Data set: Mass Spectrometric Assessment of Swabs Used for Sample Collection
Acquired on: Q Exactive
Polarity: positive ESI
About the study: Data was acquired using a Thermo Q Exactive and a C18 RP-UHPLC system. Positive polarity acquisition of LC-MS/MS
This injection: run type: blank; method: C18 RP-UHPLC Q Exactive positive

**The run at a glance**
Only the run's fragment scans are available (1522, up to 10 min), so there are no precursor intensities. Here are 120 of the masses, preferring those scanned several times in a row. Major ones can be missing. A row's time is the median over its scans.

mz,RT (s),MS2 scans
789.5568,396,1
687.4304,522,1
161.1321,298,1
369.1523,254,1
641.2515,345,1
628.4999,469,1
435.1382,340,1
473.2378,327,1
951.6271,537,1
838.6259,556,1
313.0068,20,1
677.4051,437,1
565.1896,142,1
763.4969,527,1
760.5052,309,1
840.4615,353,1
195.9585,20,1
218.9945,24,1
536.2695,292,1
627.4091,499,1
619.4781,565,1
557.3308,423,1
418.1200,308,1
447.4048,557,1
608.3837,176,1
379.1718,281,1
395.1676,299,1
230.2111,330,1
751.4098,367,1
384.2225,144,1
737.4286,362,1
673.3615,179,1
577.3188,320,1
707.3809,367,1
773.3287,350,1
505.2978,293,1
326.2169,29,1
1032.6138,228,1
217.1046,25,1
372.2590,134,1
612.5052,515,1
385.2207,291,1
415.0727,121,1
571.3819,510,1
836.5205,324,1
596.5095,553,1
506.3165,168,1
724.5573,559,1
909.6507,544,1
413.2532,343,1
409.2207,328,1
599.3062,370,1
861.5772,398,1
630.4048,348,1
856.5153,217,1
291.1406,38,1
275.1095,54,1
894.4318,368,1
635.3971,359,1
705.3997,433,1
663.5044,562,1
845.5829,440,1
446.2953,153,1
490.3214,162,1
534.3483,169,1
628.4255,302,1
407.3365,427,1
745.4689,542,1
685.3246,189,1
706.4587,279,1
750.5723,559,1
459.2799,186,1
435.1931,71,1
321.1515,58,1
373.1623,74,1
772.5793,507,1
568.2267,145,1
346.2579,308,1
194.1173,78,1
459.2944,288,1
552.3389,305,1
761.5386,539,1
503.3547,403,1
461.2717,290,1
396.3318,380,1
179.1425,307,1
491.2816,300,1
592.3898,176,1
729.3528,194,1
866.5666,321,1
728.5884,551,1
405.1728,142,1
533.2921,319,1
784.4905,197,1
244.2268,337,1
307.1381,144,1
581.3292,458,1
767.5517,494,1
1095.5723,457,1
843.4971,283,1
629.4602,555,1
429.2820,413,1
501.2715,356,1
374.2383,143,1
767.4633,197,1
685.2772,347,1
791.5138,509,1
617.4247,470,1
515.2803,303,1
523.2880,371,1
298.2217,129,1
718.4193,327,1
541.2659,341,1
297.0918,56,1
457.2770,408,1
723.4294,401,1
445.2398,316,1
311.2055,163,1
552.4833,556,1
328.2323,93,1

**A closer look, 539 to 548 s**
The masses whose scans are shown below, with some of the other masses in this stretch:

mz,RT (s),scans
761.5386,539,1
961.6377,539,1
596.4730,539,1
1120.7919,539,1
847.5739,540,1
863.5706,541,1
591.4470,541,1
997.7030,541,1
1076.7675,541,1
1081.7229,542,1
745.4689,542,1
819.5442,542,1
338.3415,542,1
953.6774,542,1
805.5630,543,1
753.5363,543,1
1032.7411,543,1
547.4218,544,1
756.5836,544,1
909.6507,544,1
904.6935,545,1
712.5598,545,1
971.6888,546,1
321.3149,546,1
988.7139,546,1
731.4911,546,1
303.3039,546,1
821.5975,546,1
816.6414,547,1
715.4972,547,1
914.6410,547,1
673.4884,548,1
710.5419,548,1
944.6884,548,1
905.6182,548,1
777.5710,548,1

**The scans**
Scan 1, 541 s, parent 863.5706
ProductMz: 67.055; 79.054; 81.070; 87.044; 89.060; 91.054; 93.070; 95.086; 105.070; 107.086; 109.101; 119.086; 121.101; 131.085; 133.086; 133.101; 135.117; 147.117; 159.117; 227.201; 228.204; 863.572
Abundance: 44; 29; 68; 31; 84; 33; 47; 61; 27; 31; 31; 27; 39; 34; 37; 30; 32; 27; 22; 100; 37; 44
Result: Fragments with one fitting formula: 159.117 C12H15+, 147.117 C11H15+, 135.117 C10H15+, 121.101 C9H13+, 119.086 C9H11+, 109.101 C8H13+, 107.086 C8H11+, 105.070 C8H9+, 95.086 C7H11+, 93.070 C7H9+, 91.054 C7H7+, 89.060 C4H9O2+, 87.044 C4H7O2+, 81.070 C6H9+, 79.054 C6H7+, 67.055 C5H7+. Often a marker: 91.054 (benzyl or tropylium), 89.060 (polyethylene glycol unit); isomers are possible.

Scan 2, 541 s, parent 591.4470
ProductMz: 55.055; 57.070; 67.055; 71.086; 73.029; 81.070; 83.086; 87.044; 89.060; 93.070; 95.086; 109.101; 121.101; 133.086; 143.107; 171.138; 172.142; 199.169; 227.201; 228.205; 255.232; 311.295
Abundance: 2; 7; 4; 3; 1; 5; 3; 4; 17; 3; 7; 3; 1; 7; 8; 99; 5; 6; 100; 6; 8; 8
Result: [M+H]+ of C32H62O9; probably CCCCCCCCCCCC(=O)OCCOCCOCCOCCOCCOCCOC(=O)CCCCCCC or a near isomer. (p = 0.70).
Peak formulas, by exact mass:
- 311.295 C20H39O2+
- 255.232 C16H31O2+
- 227.201 C14H27O2+
- 199.169 C12H23O2+
- 171.138 C10H19O2+
- 143.107 C8H15O2+
- 95.086 C7H11+
- 81.070 C6H9+
- 57.070 C4H9+

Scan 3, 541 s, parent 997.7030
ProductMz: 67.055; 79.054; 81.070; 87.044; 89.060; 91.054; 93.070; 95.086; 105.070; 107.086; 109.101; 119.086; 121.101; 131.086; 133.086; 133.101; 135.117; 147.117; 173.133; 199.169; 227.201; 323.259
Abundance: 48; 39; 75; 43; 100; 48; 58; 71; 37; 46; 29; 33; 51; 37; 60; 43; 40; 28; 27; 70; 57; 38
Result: Tentative composition C50H102NaO17+. Another ion of the same compound would help confirm this. (p = 0.67).
Peak formulas, by exact mass:
- 323.259 C20H35O3+
- 227.201 C14H27O2+
- 199.169 C12H23O2+
- 173.133 C13H17+
- 147.117 C11H15+
- 135.117 C10H15+
- 121.101 C9H13+
- 119.086 C9H11+
- 109.101 C8H13+
- 107.086 C8H11+
- 105.070 C8H9+
- 95.086 C7H11+
- 93.070 C7H9+
- 91.054 C7H7+
- 89.060 C4H9O2+
- 87.044 C4H7O2+
- 81.070 C6H9+
- 79.054 C6H7+
- 67.055 C5H7+

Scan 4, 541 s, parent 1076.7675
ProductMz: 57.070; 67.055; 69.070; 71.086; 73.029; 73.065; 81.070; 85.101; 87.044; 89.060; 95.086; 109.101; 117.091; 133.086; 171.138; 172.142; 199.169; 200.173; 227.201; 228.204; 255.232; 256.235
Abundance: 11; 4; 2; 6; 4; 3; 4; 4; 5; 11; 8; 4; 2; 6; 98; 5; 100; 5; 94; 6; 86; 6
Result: Fragments with one fitting formula: 171.138 C10H19O2+, 95.086 C7H11+, 89.060 C4H9O2+, 71.086 C5H11+, 57.070 C4H9+.

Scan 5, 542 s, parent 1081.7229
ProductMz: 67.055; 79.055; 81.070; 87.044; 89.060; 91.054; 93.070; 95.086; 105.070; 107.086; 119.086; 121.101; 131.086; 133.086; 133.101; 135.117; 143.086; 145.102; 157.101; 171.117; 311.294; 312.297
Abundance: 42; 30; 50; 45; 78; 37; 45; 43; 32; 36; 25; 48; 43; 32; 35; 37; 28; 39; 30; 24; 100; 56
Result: Fragments with one fitting formula: 171.117 C13H15+, 157.101 C12H13+, 145.102 C11H13+, 143.086 C11H11+, 135.117 C10H15+, 121.101 C9H13+, 119.086 C9H11+, 107.086 C8H11+, 105.070 C8H9+, 95.086 C7H11+, 93.070 C7H9+, 91.054 C7H7+, 89.060 C4H9O2+, 87.044 C4H7O2+, 81.070 C6H9+, 79.055 C6H7+, 67.055 C5H7+. Often a marker: 91.054 (benzyl or tropylium), 89.060 (polyethylene glycol unit); isomers are possible.

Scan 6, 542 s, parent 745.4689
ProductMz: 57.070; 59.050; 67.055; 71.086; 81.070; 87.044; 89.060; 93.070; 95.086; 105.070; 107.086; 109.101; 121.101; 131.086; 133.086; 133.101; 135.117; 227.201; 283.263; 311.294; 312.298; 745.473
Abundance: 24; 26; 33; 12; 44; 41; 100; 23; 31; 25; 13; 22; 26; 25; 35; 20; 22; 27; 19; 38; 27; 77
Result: Fragments with one fitting formula: 135.117 C10H15+, 121.101 C9H13+, 109.101 C8H13+, 107.086 C8H11+, 105.070 C8H9+, 95.086 C7H11+, 93.070 C7H9+, 89.060 C4H9O2+, 87.044 C4H7O2+, 81.070 C6H9+, 71.086 C5H11+, 67.055 C5H7+, 59.050 C3H7O+, 57.070 C4H9+. Often a marker: 89.060 (polyethylene glycol unit); isomers are possible.

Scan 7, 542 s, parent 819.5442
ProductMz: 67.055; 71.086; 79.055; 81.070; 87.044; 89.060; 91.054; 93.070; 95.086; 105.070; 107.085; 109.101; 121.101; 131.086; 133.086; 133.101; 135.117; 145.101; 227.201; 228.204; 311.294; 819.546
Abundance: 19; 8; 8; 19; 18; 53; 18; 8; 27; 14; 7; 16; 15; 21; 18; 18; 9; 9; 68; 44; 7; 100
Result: Fragments with one fitting formula: 145.101 C11H13+, 135.117 C10H15+, 121.101 C9H13+, 109.101 C8H13+, 107.085 C8H11+, 105.070 C8H9+, 95.086 C7H11+, 93.070 C7H9+, 91.054 C7H7+, 89.060 C4H9O2+, 87.044 C4H7O2+, 81.070 C6H9+, 79.055 C6H7+, 71.086 C5H11+, 67.055 C5H7+. Often a marker: 91.054 (benzyl or tropylium), 89.060 (polyethylene glycol unit); isomers are possible.

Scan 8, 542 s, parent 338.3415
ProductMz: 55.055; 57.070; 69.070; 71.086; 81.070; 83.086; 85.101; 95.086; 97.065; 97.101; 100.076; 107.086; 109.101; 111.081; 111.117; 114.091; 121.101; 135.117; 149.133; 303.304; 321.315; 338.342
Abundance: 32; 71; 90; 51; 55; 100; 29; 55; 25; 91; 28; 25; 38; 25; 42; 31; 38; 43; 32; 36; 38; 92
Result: Ion C22H44NO+, likely [M+H]+ of C22H43NO; structure open. (p = 0.95). Class: Fatty Acyls.
Peak formulas, by exact mass:
- 338.342 C22H44NO+ precursor
- 321.315 C22H41O+
- 303.304 C22H39+
- 149.133 C11H17+
- 135.117 C10H15+
- 121.101 C9H13+
- 114.091 C6H12NO+
- 111.117 C8H15+
- 111.081 C7H11O+
- 109.101 C8H13+
- 107.086 C8H11+
- 100.076 C5H10NO+
- 97.101 C7H13+
- 97.065 C6H9O+
- 95.086 C7H11+
- 85.101 C6H13+
- 83.086 C6H11+
- 81.070 C6H9+
- 71.086 C5H11+
- 69.070 C5H9+
- 57.070 C4H9+
- 55.055 C4H7+

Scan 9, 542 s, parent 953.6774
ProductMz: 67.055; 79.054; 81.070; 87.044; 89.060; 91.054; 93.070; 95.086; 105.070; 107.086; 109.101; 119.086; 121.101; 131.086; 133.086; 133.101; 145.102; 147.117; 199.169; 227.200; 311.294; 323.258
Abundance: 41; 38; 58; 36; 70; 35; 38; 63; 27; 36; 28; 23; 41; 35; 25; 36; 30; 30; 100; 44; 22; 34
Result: Tentative composition C48H98NaO16+. Another ion of the same compound would help confirm this. (p = 0.72).
Peak formulas, by exact mass:
- 323.258 C20H35O3+
- 311.294 C20H39O2+
- 227.200 C14H27O2+
- 199.169 C12H23O2+
- 147.117 C11H15+
- 145.102 C11H13+
- 121.101 C9H13+
- 119.086 C9H11+
- 109.101 C8H13+
- 107.086 C8H11+
- 105.070 C8H9+
- 95.086 C7H11+
- 93.070 C7H9+
- 91.054 C7H7+
- 89.060 C4H9O2+
- 87.044 C4H7O2+
- 81.070 C6H9+
- 79.054 C6H7+
- 67.055 C5H7+

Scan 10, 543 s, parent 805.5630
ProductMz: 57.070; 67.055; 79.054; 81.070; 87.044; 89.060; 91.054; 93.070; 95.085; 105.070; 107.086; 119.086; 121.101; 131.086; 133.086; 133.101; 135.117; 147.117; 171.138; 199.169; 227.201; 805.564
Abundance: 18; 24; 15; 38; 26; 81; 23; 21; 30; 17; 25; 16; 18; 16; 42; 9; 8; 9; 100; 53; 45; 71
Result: Fragments with one fitting formula: 171.138 C10H19O2+, 147.117 C11H15+, 135.117 C10H15+, 121.101 C9H13+, 119.086 C9H11+, 107.086 C8H11+, 105.070 C8H9+, 95.085 C7H11+, 93.070 C7H9+, 91.054 C7H7+, 89.060 C4H9O2+, 87.044 C4H7O2+, 81.070 C6H9+, 79.054 C6H7+, 67.055 C5H7+, 57.070 C4H9+. Often a marker: 91.054 (benzyl or tropylium), 89.060 (polyethylene glycol unit); isomers are possible.

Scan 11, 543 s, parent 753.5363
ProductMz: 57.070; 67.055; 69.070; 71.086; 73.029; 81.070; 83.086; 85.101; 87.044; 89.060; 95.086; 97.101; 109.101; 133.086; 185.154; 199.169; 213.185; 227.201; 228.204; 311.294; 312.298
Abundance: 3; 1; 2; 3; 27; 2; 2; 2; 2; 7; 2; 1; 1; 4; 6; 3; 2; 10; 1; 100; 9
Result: Fragments with one fitting formula: 89.060 C4H9O2+, 73.029 C3H5O2+. Formula candidates: C39H77O13+ 0.34.

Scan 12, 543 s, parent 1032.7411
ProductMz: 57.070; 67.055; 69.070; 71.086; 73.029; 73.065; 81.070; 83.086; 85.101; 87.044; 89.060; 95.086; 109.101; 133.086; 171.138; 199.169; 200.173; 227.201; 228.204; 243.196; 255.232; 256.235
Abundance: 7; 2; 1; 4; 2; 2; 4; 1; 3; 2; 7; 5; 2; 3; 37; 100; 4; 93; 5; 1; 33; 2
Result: Fragments with one fitting formula: 89.060 C4H9O2+, 57.070 C4H9+.

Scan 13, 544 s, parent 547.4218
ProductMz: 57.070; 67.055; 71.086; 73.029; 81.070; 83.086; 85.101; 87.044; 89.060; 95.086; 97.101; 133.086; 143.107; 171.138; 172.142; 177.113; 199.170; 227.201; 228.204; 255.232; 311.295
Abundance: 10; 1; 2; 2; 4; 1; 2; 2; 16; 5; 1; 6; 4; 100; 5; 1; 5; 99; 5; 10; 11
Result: [M+H]+ of C30H58O8; a weak lead is CCCCCCCCCCCC(=O)OCCOCCOCCOCCOCCOC(=O)CCCCCCC or something close to it. (p = 0.68). Class: Glycerolipids.
Peak formulas, by exact mass:
- 311.295 C20H39O2+
- 255.232 C16H31O2+
- 227.201 C14H27O2+
- 199.170 C12H23O2+
- 171.138 C10H19O2+
- 95.086 C7H11+
- 57.070 C4H9+

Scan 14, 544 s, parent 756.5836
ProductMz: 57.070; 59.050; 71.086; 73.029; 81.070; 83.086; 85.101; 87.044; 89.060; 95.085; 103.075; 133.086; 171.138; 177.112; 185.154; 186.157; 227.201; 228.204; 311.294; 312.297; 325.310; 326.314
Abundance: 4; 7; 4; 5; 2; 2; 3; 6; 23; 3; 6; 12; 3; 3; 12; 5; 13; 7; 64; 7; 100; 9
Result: [M+NH4]+ of C39H78O12; a weak lead is CCCCCCCCCCCCCCCCCC(=O)OCCOCCOCCOCCOCCOCCOCCOCCOCCOCCOC or something close to it. A better scan would help confirm this. (p = 0.50).
Peak formulas, by exact mass:
- 325.310 C21H41O2+
- 311.294 C20H39O2+
- 227.201 C14H27O2+
- 185.154 C11H21O2+
- 103.075 C5H11O2+
- 89.060 C4H9O2+
- 87.044 C4H7O2+
- 73.029 C3H5O2+
- 59.050 C3H7O+
Chance of each structure for C39H78O12 [M+NH4]+:
- CCCCCCCCCCCCCCCCCC(=O)OCCOCCOCCOCCOCCOCCOCCOCCOCCOCCOC, p=0.35
- other, p=0.65

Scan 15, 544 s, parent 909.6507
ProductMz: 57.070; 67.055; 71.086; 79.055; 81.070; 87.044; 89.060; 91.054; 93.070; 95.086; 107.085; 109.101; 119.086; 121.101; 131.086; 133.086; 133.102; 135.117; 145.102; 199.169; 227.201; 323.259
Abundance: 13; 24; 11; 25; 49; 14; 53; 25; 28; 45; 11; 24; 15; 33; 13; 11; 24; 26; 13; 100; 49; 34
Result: Ion C46H94NaO15+, likely [M+Na]+ of C46H94O15; structure open. (p = 0.87). Class: Organooxygen compounds. Another ion of the same compound would help confirm this.
Peak formulas, by exact mass:
- 323.259 C20H35O3+
- 227.201 C14H27O2+
- 199.169 C12H23O2+
- 145.102 C11H13+
- 135.117 C10H15+
- 121.101 C9H13+
- 119.086 C9H11+
- 109.101 C8H13+
- 107.085 C8H11+
- 95.086 C7H11+
- 93.070 C7H9+
- 91.054 C7H7+
- 89.060 C4H9O2+
- 87.044 C4H7O2+
- 81.070 C6H9+
- 79.055 C6H7+
- 71.086 C5H11+
- 67.055 C5H7+
- 57.070 C4H9+

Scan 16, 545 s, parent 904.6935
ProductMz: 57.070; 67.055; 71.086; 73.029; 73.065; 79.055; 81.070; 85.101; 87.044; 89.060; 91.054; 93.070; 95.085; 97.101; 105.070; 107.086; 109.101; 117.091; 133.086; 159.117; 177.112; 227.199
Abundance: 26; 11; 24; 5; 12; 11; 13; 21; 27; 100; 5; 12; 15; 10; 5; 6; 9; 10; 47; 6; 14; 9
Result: Appears at about the same time as scan 15, and the two masses fit one molecule, C46H94O15, as [M+Na]+ there and [M+NH4]+ here. That would make the ion C46H98NO15+.
Peak formulas, by exact mass:
- 159.117 C12H15+
- 117.091 C6H13O2+
- 109.101 C8H13+
- 107.086 C8H11+
- 105.070 C8H9+
- 97.101 C7H13+
- 95.085 C7H11+
- 93.070 C7H9+
- 91.054 C7H7+
- 89.060 C4H9O2+
- 87.044 C4H7O2+
- 85.101 C6H13+
- 81.070 C6H9+
- 79.055 C6H7+
- 73.065 C4H9O+
- 73.029 C3H5O2+
- 71.086 C5H11+
- 67.055 C5H7+
- 57.070 C4H9+
Chance of each structure for C46H94O15 [M+NH4]+:
- CCCCCCCCCCCCCCCCCCOCCOCCOCCOCCOCCOCCOCCOCCOCCOCCOCCOCCOCCOCCO, p=0.49
- other, p=0.51

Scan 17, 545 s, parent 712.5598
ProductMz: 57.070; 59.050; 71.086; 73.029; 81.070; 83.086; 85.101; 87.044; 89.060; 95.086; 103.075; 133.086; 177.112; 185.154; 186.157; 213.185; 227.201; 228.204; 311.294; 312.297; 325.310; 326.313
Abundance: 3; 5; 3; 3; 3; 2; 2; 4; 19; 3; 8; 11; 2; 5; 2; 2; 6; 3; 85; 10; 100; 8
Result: Tentative composition C37H78NO11+. (p = 0.69).
Peak formulas, by exact mass:
- 325.310 C21H41O2+
- 311.294 C20H39O2+
- 227.201 C14H27O2+
- 185.154 C11H21O2+
- 103.075 C5H11O2+
- 87.044 C4H7O2+
- 59.050 C3H7O+
Chance of each structure for C37H74O11 [M+NH4]+:
- CCCCCCCCCCCCCCCCCCC(=O)OCCOCCOCCOCCOCCOCCOCCOCCOCCO, p=0.44
- other, p=0.56

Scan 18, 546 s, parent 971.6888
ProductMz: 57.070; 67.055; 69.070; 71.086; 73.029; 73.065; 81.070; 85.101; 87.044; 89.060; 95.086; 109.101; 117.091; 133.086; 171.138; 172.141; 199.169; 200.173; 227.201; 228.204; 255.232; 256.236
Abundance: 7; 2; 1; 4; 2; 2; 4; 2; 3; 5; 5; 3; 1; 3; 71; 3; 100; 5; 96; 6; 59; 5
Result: Tentative composition C50H99O17+. Another ion of the same compound would help confirm this. (p = 0.63).
Peak formulas, by exact mass:
- 255.232 C16H31O2+
- 227.201 C14H27O2+
- 199.169 C12H23O2+
- 171.138 C10H19O2+
- 95.086 C7H11+
- 89.060 C4H9O2+
- 81.070 C6H9+
- 57.070 C4H9+

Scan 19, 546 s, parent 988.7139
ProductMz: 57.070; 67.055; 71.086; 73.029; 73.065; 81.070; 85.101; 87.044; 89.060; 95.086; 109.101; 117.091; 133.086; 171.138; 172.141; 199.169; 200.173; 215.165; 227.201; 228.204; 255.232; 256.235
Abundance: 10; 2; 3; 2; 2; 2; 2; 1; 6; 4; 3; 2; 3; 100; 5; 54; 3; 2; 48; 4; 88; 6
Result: Tentative composition C50H102NO17+. (p = 0.68).
Peak formulas, by exact mass:
- 255.232 C16H31O2+
- 227.201 C14H27O2+
- 199.169 C12H23O2+
- 171.138 C10H19O2+
- 89.060 C4H9O2+
- 57.070 C4H9+
Chance of each structure for C50H98O17 [M+NH4]+:
- CCCCCCCCCCCCCC(=O)OCCOCCOCCOCCOCCOCCOCCOCCOCCOCCOCCOCCOCCOCCOC(=O)CCCCCCC (in silico), p=0.17
- other, p=0.83

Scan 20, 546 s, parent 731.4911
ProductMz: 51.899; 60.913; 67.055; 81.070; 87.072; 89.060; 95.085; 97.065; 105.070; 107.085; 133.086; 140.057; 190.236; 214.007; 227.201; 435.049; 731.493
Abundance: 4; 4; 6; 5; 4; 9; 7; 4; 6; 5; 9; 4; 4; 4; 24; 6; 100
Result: Fragments with one fitting formula: 107.085 C8H11+, 105.070 C8H9+, 97.065 C6H9O+, 95.085 C7H11+, 89.060 C4H9O2+, 81.070 C6H9+, 67.055 C5H7+. Often a marker: 89.060 (polyethylene glycol unit); isomers are possible. Formula candidates: C39H71O12+ 0.14.

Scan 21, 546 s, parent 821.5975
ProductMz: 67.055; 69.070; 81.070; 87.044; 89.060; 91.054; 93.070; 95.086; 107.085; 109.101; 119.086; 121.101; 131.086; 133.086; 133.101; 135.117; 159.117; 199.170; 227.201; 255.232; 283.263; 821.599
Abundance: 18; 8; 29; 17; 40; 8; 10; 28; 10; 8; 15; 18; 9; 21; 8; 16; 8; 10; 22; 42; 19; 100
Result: Tentative composition C42H86NaO13+. Another ion of the same compound would help confirm this. (p = 0.71).
Peak formulas, by exact mass:
- 821.599 C42H86NaO13+ precursor
- 283.263 C18H35O2+
- 255.232 C16H31O2+
- 227.201 C14H27O2+
- 199.170 C12H23O2+
- 159.117 C12H15+
- 135.117 C10H15+
- 121.101 C9H13+
- 119.086 C9H11+
- 109.101 C8H13+
- 107.085 C8H11+
- 95.086 C7H11+
- 93.070 C7H9+
- 91.054 C7H7+
- 89.060 C4H9O2+
- 87.044 C4H7O2+
- 81.070 C6H9+
- 69.070 C5H9+
- 67.055 C5H7+

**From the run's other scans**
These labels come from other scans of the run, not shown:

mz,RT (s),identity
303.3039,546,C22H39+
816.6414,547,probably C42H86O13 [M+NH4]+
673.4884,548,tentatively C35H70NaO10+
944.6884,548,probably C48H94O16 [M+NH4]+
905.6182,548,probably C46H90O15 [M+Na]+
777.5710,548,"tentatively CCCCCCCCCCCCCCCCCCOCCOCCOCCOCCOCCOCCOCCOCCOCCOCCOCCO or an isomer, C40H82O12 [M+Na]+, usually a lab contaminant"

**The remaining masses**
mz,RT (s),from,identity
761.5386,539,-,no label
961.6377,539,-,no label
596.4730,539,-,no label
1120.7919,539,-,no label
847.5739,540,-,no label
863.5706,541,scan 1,no label
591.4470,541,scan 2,"likely CCCCCCCCCCCC(=O)OCCOCCOCCOCCOCCOCCOC(=O)CCCCCCC or an isomer, C32H62O9 [M+H]+, usually a lab contaminant"
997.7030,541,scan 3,tentatively C50H102NaO17+
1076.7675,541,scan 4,no label
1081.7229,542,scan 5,no label
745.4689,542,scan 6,no label
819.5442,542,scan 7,no label
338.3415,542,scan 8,probably C22H43NO [M+H]+
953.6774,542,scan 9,tentatively C48H98NaO16+
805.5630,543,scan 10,no label
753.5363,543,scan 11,no label
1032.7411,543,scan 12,no label
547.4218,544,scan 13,"tentatively CCCCCCCCCCCC(=O)OCCOCCOCCOCCOCCOC(=O)CCCCCCC or an isomer, C30H58O8 [M+H]+, usually a lab contaminant"
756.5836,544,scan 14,"tentatively CCCCCCCCCCCCCCCCCC(=O)OCCOCCOCCOCCOCCOCCOCCOCCOCCOCCOC or an isomer, C39H78O12 [M+NH4]+, usually a lab contaminant"
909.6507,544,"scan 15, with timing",probably [M+Na]+ of the molecule that gives 904.6935 (C46H94O15)
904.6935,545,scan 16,probably C46H94O15 [M+NH4]+
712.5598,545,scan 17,tentatively C37H78NO11+
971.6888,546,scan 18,tentatively C50H99O17+
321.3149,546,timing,probably [M+H-NH3]+ of the molecule that gives 338.3415 (C22H43NO)
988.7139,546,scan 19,tentatively C50H102NO17+
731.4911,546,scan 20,no label
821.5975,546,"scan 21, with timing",probably [M+Na]+ of the molecule that gives 816.6414 (C42H86O13)
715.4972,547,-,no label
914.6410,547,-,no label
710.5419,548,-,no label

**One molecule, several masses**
- At 542 s, 2 masses probably come from one molecule, C22H43NO: 338.3415 [M+H]+ and 321.3149 [M+H-NH3]+.
- At 545 s, 2 masses probably come from one molecule, C46H94O15: 904.6935 [M+NH4]+ and 909.6507 [M+Na]+.
- At 547 s, 2 masses probably come from one molecule, C42H86O13: 816.6414 [M+NH4]+ and 821.5975 [M+Na]+.